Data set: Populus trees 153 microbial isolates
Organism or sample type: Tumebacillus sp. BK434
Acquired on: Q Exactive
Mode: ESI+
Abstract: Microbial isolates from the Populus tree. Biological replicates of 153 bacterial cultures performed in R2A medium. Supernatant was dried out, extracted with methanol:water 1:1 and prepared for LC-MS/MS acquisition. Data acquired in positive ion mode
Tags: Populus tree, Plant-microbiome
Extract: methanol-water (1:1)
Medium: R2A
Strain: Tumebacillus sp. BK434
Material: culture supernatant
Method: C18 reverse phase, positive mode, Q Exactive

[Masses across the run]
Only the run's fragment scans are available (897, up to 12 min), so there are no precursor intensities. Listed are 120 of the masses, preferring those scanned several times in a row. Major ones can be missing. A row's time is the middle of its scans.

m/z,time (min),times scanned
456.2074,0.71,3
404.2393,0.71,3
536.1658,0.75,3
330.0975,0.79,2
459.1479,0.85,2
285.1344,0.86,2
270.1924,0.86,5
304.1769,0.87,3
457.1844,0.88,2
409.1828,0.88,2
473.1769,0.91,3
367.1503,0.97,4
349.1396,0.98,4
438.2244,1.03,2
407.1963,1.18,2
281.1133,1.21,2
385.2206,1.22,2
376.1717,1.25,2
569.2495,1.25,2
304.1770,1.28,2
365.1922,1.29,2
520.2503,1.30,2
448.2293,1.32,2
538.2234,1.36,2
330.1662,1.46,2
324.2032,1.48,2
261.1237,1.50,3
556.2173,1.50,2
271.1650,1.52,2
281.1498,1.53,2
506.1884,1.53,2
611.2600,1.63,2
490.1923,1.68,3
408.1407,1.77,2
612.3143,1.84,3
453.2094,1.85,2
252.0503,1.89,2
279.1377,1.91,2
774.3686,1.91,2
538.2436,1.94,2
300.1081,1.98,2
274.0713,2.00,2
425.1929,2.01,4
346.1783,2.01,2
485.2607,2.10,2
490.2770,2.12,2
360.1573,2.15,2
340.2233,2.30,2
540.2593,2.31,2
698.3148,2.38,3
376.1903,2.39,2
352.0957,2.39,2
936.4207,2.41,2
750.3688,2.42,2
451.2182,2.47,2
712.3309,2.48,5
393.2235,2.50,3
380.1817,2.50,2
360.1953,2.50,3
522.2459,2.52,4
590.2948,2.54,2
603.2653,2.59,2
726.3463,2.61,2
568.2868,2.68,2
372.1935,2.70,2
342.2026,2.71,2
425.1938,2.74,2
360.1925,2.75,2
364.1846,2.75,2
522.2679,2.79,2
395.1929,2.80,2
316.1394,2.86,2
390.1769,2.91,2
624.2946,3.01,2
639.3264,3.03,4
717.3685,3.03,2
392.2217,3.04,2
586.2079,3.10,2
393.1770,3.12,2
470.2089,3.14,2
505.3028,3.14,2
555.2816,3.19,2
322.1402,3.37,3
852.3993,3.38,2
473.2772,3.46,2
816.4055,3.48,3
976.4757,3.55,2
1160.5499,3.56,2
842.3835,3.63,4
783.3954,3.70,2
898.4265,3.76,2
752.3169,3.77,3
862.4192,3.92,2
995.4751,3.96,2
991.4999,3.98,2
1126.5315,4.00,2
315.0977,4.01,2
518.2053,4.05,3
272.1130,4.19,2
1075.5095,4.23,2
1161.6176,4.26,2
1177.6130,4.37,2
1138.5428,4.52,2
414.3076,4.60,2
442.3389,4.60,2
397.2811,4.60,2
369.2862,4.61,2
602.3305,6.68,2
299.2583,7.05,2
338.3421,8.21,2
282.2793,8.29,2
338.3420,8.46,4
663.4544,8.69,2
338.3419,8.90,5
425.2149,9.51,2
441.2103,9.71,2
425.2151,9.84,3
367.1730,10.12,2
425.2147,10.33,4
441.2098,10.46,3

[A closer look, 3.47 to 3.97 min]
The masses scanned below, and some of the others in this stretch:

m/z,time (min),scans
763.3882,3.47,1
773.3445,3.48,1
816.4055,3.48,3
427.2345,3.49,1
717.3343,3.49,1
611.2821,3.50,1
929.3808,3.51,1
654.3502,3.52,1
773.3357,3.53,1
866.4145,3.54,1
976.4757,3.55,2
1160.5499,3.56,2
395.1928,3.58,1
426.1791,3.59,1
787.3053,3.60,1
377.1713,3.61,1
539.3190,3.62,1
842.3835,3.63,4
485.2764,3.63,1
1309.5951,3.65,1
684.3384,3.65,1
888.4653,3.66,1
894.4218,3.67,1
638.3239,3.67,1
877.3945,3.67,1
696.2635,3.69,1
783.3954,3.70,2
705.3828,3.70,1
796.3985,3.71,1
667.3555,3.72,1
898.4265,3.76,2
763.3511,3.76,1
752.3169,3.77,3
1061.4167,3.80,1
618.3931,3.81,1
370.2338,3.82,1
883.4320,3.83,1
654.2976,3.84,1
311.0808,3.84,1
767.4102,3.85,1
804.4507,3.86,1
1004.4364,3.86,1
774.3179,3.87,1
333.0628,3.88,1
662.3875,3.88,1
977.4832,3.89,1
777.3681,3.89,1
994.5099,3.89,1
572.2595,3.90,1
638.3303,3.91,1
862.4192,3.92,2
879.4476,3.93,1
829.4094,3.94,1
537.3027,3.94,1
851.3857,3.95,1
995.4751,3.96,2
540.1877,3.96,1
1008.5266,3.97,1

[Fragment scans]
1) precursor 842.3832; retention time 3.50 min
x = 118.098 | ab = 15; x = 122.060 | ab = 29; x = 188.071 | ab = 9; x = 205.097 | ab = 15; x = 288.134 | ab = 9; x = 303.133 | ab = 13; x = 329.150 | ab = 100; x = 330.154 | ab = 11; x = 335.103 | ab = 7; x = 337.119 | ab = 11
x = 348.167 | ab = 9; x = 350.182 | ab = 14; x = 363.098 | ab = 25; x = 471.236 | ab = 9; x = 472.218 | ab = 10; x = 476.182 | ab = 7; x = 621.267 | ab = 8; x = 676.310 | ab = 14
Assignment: Low-mass fragments fit 122.060 C7H8NO+, 118.098 C4H12N3O+.

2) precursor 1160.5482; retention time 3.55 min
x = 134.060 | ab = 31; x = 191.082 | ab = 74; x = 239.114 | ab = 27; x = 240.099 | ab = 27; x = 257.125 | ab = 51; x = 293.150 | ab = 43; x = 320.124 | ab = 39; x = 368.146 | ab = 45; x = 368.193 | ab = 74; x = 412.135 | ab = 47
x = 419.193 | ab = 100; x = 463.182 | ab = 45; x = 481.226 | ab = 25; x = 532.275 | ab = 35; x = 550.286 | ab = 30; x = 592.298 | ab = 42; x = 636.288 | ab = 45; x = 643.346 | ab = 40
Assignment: Not annotated.

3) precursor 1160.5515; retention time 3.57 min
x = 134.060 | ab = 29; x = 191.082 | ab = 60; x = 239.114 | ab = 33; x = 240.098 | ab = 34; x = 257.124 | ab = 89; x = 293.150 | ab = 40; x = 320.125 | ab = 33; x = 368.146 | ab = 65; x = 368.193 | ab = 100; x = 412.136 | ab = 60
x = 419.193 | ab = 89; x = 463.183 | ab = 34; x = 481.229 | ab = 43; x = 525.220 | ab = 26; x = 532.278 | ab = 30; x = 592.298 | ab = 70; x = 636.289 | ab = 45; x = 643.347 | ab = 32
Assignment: Unknown.

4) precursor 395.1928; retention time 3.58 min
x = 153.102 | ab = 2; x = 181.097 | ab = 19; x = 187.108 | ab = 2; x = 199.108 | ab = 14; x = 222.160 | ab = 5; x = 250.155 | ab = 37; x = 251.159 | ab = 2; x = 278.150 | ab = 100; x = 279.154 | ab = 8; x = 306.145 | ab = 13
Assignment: C18H27N4O6+; most likely C18H26N4O6 as [M+H]+. No structure assigned.
Fragment ions: 306.145 = C15H20N3O4+ (loss of C3H7NO2) | 278.150 = C14H20N3O3+ | 250.155 = C13H20N3O2+ | 222.160 = C12H20N3O+ | 199.108 = C9H15N2O3+ | 181.097 = C9H13N2O2+

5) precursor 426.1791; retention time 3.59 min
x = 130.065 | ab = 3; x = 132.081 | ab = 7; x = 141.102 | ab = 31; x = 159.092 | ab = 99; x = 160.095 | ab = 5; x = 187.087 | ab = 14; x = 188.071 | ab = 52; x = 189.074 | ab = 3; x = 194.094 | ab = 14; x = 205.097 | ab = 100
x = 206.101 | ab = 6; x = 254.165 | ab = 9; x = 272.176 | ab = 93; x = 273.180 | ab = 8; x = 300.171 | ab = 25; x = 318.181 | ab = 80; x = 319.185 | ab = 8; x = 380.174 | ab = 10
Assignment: Tentatively CCOP(=O)(O)NC(CC(C)C)C(=O)NC(Cc1c[nH]c2ccccc12)C(=O)O or a related isomer (C19H28N3O6P, [M+H]+). Likely class: Carboxylic acids and derivatives.
Candidates for C19H28N3O6P [M+H]+, with the chance of each: CCOP(=O)(O)NC(CC(C)C)C(=O)NC(Cc1c[nH]c2ccccc12)C(=O)O, p=0.35 | none of these, p=0.65
Fragment ions: 380.174 = C18H27N3O4P+ (loss of CH2O2) | 318.181 = C17H24N3O3+ | 300.171 = C17H22N3O2+ | 272.176 = C16H22N3O+ | 254.165 = C16H20N3+ | 205.097 = C11H13N2O2+ | 194.094 = C7H17NO3P+ | 188.071 = C11H10NO2+ | 187.087 = C11H11N2O+ | 159.092 = C10H11N2+ | 141.102 = C7H13N2O+ | 132.081 = C9H10N+

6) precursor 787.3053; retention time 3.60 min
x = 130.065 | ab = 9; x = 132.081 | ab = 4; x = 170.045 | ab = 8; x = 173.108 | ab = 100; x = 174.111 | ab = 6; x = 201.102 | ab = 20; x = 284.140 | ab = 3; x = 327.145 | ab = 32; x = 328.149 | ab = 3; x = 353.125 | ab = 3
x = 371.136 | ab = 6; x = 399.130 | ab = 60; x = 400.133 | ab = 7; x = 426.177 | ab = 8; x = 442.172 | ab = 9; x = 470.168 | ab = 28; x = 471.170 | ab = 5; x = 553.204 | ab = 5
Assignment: Low-mass fragments fit 173.108 C11H13N2+, 170.045 C7H8NO4+, 130.065 C9H8N+.

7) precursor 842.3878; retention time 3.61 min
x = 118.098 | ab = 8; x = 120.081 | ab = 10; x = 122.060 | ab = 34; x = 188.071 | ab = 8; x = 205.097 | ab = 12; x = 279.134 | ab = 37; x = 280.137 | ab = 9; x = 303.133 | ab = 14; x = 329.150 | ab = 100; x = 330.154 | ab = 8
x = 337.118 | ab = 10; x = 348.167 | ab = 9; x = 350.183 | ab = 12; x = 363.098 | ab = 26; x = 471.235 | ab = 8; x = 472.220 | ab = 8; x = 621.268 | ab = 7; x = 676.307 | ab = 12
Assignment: Low-mass fragments fit 122.060 C7H8NO+, 120.081 C8H10N+, 118.098 C4H12N3O+.

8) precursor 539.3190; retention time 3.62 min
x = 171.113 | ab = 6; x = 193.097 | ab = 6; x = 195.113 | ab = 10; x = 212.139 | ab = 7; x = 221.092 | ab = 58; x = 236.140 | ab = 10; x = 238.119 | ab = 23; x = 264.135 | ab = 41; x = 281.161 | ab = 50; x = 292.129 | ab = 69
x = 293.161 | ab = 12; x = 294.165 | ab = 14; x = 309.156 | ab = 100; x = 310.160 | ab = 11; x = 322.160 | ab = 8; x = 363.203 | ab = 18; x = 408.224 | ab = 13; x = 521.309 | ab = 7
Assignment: Best ion formula, uncertain: C25H43N6O7+.
Fragment ions: 521.309 = C25H41N6O6+ (loss of H2O) | 408.224 = C19H30N5O5+ | 363.203 = C18H27N4O4+ | 309.156 = C14H21N4O4+ | 293.161 = C14H21N4O3+ | 292.129 = C14H18N3O4+ | 281.161 = C13H21N4O3+ | 264.135 = C13H18N3O3+ | 238.119 = C11H16N3O3+ | 236.140 = C12H18N3O2+ | 221.092 = C11H13N2O3+ | 212.139 = C10H18N3O2+ | 195.113 = C10H15N2O2+ | 193.097 = C10H13N2O2+ | 171.113 = C8H15N2O2+

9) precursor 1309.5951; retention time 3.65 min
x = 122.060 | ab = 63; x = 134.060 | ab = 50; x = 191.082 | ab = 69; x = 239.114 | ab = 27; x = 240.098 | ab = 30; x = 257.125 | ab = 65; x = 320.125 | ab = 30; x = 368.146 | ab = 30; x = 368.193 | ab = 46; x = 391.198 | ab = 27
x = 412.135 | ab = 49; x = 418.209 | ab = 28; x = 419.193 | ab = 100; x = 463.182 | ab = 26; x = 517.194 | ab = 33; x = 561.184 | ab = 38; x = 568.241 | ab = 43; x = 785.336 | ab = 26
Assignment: Low-mass fragments fit 122.060 C7H8NO+.

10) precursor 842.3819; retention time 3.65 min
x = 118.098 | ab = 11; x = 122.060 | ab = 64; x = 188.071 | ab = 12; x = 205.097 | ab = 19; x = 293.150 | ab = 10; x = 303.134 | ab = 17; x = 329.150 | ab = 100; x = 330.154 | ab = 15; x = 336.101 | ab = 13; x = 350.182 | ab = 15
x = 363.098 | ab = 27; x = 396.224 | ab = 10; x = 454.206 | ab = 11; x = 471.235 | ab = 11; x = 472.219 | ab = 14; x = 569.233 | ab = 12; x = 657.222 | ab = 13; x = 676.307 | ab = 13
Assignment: Low-mass fragments fit 122.060 C7H8NO+, 118.098 C4H12N3O+.

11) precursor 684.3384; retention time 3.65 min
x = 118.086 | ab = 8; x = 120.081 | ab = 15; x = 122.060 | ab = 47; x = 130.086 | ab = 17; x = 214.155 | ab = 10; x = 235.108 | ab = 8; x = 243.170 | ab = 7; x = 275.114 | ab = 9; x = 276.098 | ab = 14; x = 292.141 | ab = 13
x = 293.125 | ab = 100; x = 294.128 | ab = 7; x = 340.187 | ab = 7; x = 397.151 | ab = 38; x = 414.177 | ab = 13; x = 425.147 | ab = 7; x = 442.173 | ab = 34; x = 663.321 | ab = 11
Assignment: Low-mass fragments fit 130.086 C6H12NO2+, 122.060 C7H8NO+, 120.081 C8H10N+, 118.086 C5H12NO2+.

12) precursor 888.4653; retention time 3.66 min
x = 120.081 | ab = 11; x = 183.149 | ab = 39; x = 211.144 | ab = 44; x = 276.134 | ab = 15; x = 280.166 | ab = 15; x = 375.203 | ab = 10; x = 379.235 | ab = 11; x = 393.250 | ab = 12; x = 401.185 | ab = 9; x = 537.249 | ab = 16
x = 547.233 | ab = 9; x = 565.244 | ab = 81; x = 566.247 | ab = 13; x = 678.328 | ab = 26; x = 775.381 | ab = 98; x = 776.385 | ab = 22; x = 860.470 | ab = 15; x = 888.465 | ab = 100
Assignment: Neutral losses: CO to 860.470. Low-mass fragments fit 120.081 C8H10N+.

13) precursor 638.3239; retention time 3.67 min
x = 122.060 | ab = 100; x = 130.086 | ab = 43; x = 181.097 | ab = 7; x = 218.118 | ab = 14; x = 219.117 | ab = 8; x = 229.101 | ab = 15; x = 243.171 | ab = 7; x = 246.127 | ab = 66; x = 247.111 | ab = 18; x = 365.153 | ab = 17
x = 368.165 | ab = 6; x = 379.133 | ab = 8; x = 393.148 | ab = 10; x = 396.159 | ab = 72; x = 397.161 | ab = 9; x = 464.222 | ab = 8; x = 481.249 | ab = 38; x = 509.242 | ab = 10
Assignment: Low-mass fragments fit 130.086 C6H12NO2+, 122.060 C7H8NO+.

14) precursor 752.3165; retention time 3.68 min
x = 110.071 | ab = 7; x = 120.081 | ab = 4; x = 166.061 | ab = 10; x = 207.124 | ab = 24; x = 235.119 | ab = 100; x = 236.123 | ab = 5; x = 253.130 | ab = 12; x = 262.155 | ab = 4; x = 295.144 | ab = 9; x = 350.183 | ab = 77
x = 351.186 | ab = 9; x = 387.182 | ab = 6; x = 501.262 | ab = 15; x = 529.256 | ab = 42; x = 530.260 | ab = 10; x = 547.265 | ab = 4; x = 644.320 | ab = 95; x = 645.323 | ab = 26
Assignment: Candidate ion formulas, none certain: C38H50N5O7S2+ 0.09. Low-mass fragments fit 110.071 C5H8N3+.

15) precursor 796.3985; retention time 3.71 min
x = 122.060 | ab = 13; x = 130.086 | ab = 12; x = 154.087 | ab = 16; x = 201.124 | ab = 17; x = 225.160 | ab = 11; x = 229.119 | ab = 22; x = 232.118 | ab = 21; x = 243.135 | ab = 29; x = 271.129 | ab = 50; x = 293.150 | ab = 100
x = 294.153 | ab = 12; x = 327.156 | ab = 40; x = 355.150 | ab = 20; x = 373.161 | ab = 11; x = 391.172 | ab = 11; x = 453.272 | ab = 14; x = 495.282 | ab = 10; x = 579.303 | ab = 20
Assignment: Low-mass fragments fit 154.087 C8H12NO2+, 130.086 C6H12NO2+, 122.060 C7H8NO+.

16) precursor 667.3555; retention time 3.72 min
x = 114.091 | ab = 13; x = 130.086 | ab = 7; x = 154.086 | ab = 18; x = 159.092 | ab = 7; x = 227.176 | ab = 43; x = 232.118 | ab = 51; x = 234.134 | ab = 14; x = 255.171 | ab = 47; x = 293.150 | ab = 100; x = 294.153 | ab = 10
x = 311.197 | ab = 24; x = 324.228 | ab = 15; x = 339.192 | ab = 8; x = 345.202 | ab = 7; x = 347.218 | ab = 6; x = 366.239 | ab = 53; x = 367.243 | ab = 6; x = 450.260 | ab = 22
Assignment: Candidate ion formulas, none certain: C32H51N4O11+ 0.13. Low-mass fragments fit 159.092 C10H11N2+, 154.086 C8H12NO2+, 130.086 C6H12NO2+, 114.091 C6H12NO+.

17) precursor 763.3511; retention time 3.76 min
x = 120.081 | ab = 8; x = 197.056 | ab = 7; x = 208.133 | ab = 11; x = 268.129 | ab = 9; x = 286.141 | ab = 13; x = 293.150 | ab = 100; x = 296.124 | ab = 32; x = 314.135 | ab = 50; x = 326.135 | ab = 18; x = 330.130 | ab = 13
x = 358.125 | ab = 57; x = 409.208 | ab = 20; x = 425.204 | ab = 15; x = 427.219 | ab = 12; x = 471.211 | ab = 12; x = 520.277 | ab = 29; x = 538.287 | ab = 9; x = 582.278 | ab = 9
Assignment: Low-mass fragments fit 120.081 C8H10N+.

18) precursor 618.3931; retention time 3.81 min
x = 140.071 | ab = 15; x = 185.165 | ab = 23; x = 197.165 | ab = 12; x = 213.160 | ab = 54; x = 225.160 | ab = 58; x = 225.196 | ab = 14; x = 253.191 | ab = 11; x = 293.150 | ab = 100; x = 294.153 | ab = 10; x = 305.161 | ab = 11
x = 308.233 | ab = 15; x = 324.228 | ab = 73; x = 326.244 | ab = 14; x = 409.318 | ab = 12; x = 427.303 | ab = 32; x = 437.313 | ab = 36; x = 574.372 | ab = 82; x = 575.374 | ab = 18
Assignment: Low-mass fragments fit 140.071 C7H10NO2+.

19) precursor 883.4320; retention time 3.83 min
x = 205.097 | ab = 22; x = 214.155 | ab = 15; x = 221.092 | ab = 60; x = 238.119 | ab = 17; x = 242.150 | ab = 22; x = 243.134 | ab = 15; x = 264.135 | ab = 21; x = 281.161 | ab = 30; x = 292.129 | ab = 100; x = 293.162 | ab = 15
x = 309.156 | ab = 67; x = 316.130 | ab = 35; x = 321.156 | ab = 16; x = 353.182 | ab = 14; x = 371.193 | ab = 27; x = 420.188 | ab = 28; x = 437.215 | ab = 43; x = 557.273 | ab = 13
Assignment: No confident match or formula.

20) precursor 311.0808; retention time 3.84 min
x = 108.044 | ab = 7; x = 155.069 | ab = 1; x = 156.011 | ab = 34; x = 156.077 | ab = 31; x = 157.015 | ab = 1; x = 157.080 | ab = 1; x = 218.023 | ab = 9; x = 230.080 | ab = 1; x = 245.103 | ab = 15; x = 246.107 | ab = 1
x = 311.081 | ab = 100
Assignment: Sulfadimethoxine, C12H14N4O4S, [M+H]+, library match (level 2). SMILES COc1cc(NS(=O)(=O)c2ccc(N)cc2)nc(OC)n1.
Fragment ions: 311.081 = precursor | 245.103 = C12H13N4O2+ (loss of H2O2S) | 218.023 = C6H8N3O4S+ (loss of C6H7N) | 156.077 = C6H10N3O2+ | 156.011 = C6H6NO2S+ | 108.044 = C6H6NO+

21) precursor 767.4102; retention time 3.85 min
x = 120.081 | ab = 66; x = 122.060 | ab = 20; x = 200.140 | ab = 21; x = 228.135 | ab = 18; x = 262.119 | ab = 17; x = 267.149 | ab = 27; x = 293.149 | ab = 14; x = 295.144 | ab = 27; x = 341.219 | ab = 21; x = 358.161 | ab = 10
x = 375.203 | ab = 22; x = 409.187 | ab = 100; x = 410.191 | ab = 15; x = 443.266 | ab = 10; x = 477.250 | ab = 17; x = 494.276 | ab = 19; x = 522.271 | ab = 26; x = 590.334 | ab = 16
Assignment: Low-mass fragments fit 122.060 C7H8NO+, 120.081 C8H10N+. Often a marker: 120.081 (phenylalanine immonium); isomers are possible.

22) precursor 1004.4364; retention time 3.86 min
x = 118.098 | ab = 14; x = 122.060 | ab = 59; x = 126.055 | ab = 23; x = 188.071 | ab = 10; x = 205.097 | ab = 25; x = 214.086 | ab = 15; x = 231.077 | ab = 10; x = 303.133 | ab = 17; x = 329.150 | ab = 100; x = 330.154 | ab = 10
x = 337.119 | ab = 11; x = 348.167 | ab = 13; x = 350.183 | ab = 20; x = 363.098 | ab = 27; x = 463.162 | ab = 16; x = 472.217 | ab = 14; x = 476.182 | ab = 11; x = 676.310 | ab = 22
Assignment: Low-mass fragments fit 126.055 C6H8NO2+, 122.060 C7H8NO+, 118.098 C4H12N3O+.

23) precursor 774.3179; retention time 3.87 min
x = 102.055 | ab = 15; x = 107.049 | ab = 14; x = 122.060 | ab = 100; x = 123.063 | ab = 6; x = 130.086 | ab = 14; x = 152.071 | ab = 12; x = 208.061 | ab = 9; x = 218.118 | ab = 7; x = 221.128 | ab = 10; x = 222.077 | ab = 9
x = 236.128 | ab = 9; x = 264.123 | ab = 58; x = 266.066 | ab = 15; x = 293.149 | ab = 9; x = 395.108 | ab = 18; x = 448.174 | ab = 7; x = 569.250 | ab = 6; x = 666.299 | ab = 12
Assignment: Low-mass fragments fit 152.071 C8H10NO2+, 130.086 C6H12NO2+, 122.060 C7H8NO+, 107.049 C7H7O+, 102.055 C4H8NO2+.

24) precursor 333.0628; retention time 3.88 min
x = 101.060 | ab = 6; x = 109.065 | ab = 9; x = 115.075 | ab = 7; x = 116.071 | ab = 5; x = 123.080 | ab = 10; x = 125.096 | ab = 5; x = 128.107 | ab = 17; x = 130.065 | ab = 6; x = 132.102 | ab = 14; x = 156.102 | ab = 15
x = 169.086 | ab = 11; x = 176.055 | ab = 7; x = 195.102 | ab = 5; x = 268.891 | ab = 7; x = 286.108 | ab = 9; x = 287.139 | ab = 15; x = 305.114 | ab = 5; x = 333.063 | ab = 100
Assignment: Appears at about the same time as scan 20, and together they fit one molecule, C12H14N4O4S, as [M+H]+ there and [M+Na]+ here. So this ion is probably C12H14N4NaO4S+.

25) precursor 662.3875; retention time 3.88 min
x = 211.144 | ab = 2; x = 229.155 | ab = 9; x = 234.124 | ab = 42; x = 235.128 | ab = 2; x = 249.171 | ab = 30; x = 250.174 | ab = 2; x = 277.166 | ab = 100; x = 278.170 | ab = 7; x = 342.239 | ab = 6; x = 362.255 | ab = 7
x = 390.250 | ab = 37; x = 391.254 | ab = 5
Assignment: Best ion formula, uncertain: C32H52N7O8+. Another ion of the same compound would help confirm this.
Fragment ions: 342.239 = C17H32N3O4+ | 277.166 = C14H21N4O2+ | 249.171 = C13H21N4O+ | 234.124 = C12H16N3O2+ | 229.155 = C11H21N2O3+

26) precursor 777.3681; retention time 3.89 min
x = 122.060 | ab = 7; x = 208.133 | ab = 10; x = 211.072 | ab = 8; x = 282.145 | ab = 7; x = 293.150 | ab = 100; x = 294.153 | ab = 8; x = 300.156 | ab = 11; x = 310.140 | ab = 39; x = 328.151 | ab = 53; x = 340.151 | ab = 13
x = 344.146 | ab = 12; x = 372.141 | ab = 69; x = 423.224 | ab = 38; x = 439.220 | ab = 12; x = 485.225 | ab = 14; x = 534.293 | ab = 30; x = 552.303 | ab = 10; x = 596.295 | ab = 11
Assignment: Low-mass fragments fit 122.060 C7H8NO+.

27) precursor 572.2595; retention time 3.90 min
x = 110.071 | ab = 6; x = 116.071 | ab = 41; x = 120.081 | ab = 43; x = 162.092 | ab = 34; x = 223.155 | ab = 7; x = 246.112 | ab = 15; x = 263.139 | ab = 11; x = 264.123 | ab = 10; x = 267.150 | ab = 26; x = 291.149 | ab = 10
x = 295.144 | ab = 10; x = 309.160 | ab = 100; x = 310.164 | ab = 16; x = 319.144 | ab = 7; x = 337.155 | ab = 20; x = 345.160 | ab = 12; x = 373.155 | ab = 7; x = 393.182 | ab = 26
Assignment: Candidate ion formulas, none certain: C21H42N5O11S+ 0.22. Low-mass fragments fit 120.081 C8H10N+, 116.071 C5H10NO2+, 110.071 C5H8N3+. Often a marker: 120.081 (phenylalanine immonium); isomers are possible.

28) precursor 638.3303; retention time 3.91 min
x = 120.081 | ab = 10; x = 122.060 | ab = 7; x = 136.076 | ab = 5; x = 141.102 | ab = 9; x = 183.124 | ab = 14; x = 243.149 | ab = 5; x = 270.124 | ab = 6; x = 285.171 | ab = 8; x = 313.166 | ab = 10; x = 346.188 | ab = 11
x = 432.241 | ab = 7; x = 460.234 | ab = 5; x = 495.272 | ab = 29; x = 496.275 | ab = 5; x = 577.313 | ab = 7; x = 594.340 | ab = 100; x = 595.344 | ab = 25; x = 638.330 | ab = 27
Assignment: Best ion formula, uncertain: C32H44N7O7+.
Fragment ions: 638.330 = precursor | 594.340 = C31H44N7O5+ (loss of CO2) | 577.313 = C31H41N6O5+ (loss of CH3NO2) | 495.272 = C26H35N6O4+ | 432.241 = C25H30N5O2+ | 270.124 = C15H16N3O2+ | 243.149 = C15H19N2O+ | 183.124 = C8H15N4O+ | 141.102 = C7H13N2O+ | 136.076 = C8H10NO+ | 122.060 = C7H8NO+ | 120.081 = C8H10N+

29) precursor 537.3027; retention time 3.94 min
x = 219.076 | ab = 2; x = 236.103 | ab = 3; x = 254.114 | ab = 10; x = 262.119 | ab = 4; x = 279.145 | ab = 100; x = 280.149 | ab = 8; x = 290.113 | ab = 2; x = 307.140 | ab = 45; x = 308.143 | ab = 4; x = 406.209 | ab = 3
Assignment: Unknown.

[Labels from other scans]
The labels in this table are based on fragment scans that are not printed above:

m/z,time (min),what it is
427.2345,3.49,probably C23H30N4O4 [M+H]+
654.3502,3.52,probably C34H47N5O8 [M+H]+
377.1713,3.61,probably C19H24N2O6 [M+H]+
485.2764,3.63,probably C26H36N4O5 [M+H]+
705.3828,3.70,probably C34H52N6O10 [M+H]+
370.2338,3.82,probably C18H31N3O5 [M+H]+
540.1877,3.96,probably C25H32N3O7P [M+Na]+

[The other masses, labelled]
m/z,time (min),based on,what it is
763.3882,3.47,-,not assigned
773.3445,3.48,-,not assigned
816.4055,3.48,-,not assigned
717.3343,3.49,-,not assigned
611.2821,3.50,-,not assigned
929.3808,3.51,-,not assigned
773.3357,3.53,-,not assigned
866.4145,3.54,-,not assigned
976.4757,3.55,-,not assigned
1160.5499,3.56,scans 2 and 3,not assigned
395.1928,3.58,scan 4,probably C18H26N4O6 [M+H]+
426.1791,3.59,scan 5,"tentatively CCOP(=O)(O)NC(CC(C)C)C(=O)NC(Cc1c[nH]c2ccccc12)C(=O)O or an isomer, C19H28N3O6P [M+H]+"
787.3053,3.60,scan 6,not assigned
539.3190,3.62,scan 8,tentatively C25H43N6O7+
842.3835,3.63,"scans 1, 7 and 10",not assigned
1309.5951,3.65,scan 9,not assigned
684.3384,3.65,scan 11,not assigned
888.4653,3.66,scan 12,not assigned
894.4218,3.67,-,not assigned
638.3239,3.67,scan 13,not assigned
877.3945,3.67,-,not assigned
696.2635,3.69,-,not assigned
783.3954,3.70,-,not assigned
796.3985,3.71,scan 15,not assigned
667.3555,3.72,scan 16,not assigned
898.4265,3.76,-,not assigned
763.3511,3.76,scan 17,not assigned
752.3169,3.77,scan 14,not assigned
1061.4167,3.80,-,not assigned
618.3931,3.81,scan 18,not assigned
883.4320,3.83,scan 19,not assigned
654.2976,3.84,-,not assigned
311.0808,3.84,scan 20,"putatively Sulfadimethoxine, C12H14N4O4S [M+H]+, often an added standard"
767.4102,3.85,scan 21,not assigned
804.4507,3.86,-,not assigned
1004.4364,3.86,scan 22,not assigned
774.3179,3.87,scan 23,not assigned
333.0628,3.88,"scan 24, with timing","probably [M+Na]+ of the molecule that gives 311.0808 (putatively Sulfadimethoxine), often an added standard"
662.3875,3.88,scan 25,tentatively C32H52N7O8+
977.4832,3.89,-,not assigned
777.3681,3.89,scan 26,not assigned
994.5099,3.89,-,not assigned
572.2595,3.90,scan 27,not assigned
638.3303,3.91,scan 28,tentatively C32H44N7O7+
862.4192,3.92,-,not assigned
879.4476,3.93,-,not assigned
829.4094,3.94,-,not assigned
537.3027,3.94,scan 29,not assigned
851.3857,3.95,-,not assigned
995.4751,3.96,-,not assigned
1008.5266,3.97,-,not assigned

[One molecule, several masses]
- At 3.84 min, 2 masses probably come from one molecule, putatively Sulfadimethoxine (C12H14N4O4S), often an added standard: 311.0808 [M+H]+ and 333.0628 [M+Na]+.